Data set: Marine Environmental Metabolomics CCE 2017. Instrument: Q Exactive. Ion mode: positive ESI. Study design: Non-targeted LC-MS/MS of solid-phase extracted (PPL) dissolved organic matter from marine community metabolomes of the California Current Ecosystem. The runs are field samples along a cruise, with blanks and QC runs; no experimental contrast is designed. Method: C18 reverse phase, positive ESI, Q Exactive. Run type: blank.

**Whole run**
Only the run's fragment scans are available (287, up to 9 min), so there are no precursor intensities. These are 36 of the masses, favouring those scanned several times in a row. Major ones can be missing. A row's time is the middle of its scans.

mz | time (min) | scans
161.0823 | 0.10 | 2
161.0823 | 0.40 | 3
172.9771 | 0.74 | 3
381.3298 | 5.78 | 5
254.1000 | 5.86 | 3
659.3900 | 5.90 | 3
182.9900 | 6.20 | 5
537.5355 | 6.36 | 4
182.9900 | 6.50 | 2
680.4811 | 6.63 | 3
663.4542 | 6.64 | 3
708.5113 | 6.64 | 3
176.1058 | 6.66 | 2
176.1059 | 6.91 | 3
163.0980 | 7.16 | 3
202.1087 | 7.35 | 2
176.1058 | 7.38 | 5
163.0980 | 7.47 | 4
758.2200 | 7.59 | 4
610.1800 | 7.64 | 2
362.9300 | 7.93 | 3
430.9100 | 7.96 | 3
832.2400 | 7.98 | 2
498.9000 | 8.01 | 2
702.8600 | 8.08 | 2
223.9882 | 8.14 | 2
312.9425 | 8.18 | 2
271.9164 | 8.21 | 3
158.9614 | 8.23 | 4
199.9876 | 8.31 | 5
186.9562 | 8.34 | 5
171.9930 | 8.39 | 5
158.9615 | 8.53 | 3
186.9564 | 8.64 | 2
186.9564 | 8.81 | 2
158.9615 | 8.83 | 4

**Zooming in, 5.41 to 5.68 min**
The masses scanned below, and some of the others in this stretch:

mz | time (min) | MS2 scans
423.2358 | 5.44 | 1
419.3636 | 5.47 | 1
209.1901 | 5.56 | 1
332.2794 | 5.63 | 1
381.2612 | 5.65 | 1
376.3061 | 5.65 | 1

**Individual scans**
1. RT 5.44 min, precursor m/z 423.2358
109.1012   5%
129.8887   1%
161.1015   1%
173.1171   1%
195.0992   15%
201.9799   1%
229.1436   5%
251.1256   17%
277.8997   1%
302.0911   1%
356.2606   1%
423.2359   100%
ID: Best ion formula, uncertain: C21H36NaO7+.
Annotated peaks:
109.1012: C8H13+
173.1171: C9H17O3+
195.0992: C9H16NaO3+
229.1436: C12H21O4+
251.1256: C12H20NaO4+
423.2359: C21H36NaO7+ precursor

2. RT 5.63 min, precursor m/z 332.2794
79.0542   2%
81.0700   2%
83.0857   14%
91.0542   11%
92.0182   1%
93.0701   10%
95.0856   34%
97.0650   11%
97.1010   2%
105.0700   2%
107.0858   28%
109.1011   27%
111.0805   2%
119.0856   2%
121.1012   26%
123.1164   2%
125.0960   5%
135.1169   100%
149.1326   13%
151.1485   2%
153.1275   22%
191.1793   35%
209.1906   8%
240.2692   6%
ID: Likely formula C18H34O4 ([M+NH4]+, ion C18H38NO4+). Confidence 0.89.
Chance of each structure for C18H34O4 [M+NH4]+:
CC(C)CC(C)(C#CC(C)(CC(C)C)OCCO)OCCO 0.29
not listed 0.71
Annotated peaks:
83.0857: C6H11+
91.0542: C7H7+
93.0701: C7H9+
95.0856: C7H11+
97.0650: C6H9O+
107.0858: C8H11+
109.1011: C8H13+
121.1012: C9H13+
125.0960: C8H13O+
135.1169: C10H15+
149.1326: C11H17+
153.1275: C10H17O+
240.2692: C16H34N+ loss of C2H4O4

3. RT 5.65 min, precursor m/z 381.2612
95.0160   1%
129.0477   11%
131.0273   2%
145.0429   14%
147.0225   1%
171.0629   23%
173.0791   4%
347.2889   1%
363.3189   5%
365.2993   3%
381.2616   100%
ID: Best ion formula, uncertain: C20H38NaO5+. Another ion of the same compound would help confirm this.

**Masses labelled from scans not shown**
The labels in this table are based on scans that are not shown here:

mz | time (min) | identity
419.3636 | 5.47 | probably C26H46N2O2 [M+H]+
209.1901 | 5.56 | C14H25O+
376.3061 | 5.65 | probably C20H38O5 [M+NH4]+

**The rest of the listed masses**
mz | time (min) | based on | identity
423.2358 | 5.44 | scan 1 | tentatively C21H36NaO7+
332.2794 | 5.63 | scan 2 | probably C18H34O4 [M+NH4]+
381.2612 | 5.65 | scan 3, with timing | probably [M+Na]+ of the molecule that gives 376.3061 (C20H38O5)

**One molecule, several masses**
- At 5.65 min, 2 masses probably come from one molecule, C20H38O5: 376.3061 [M+NH4]+ and 381.2612 [M+Na]+.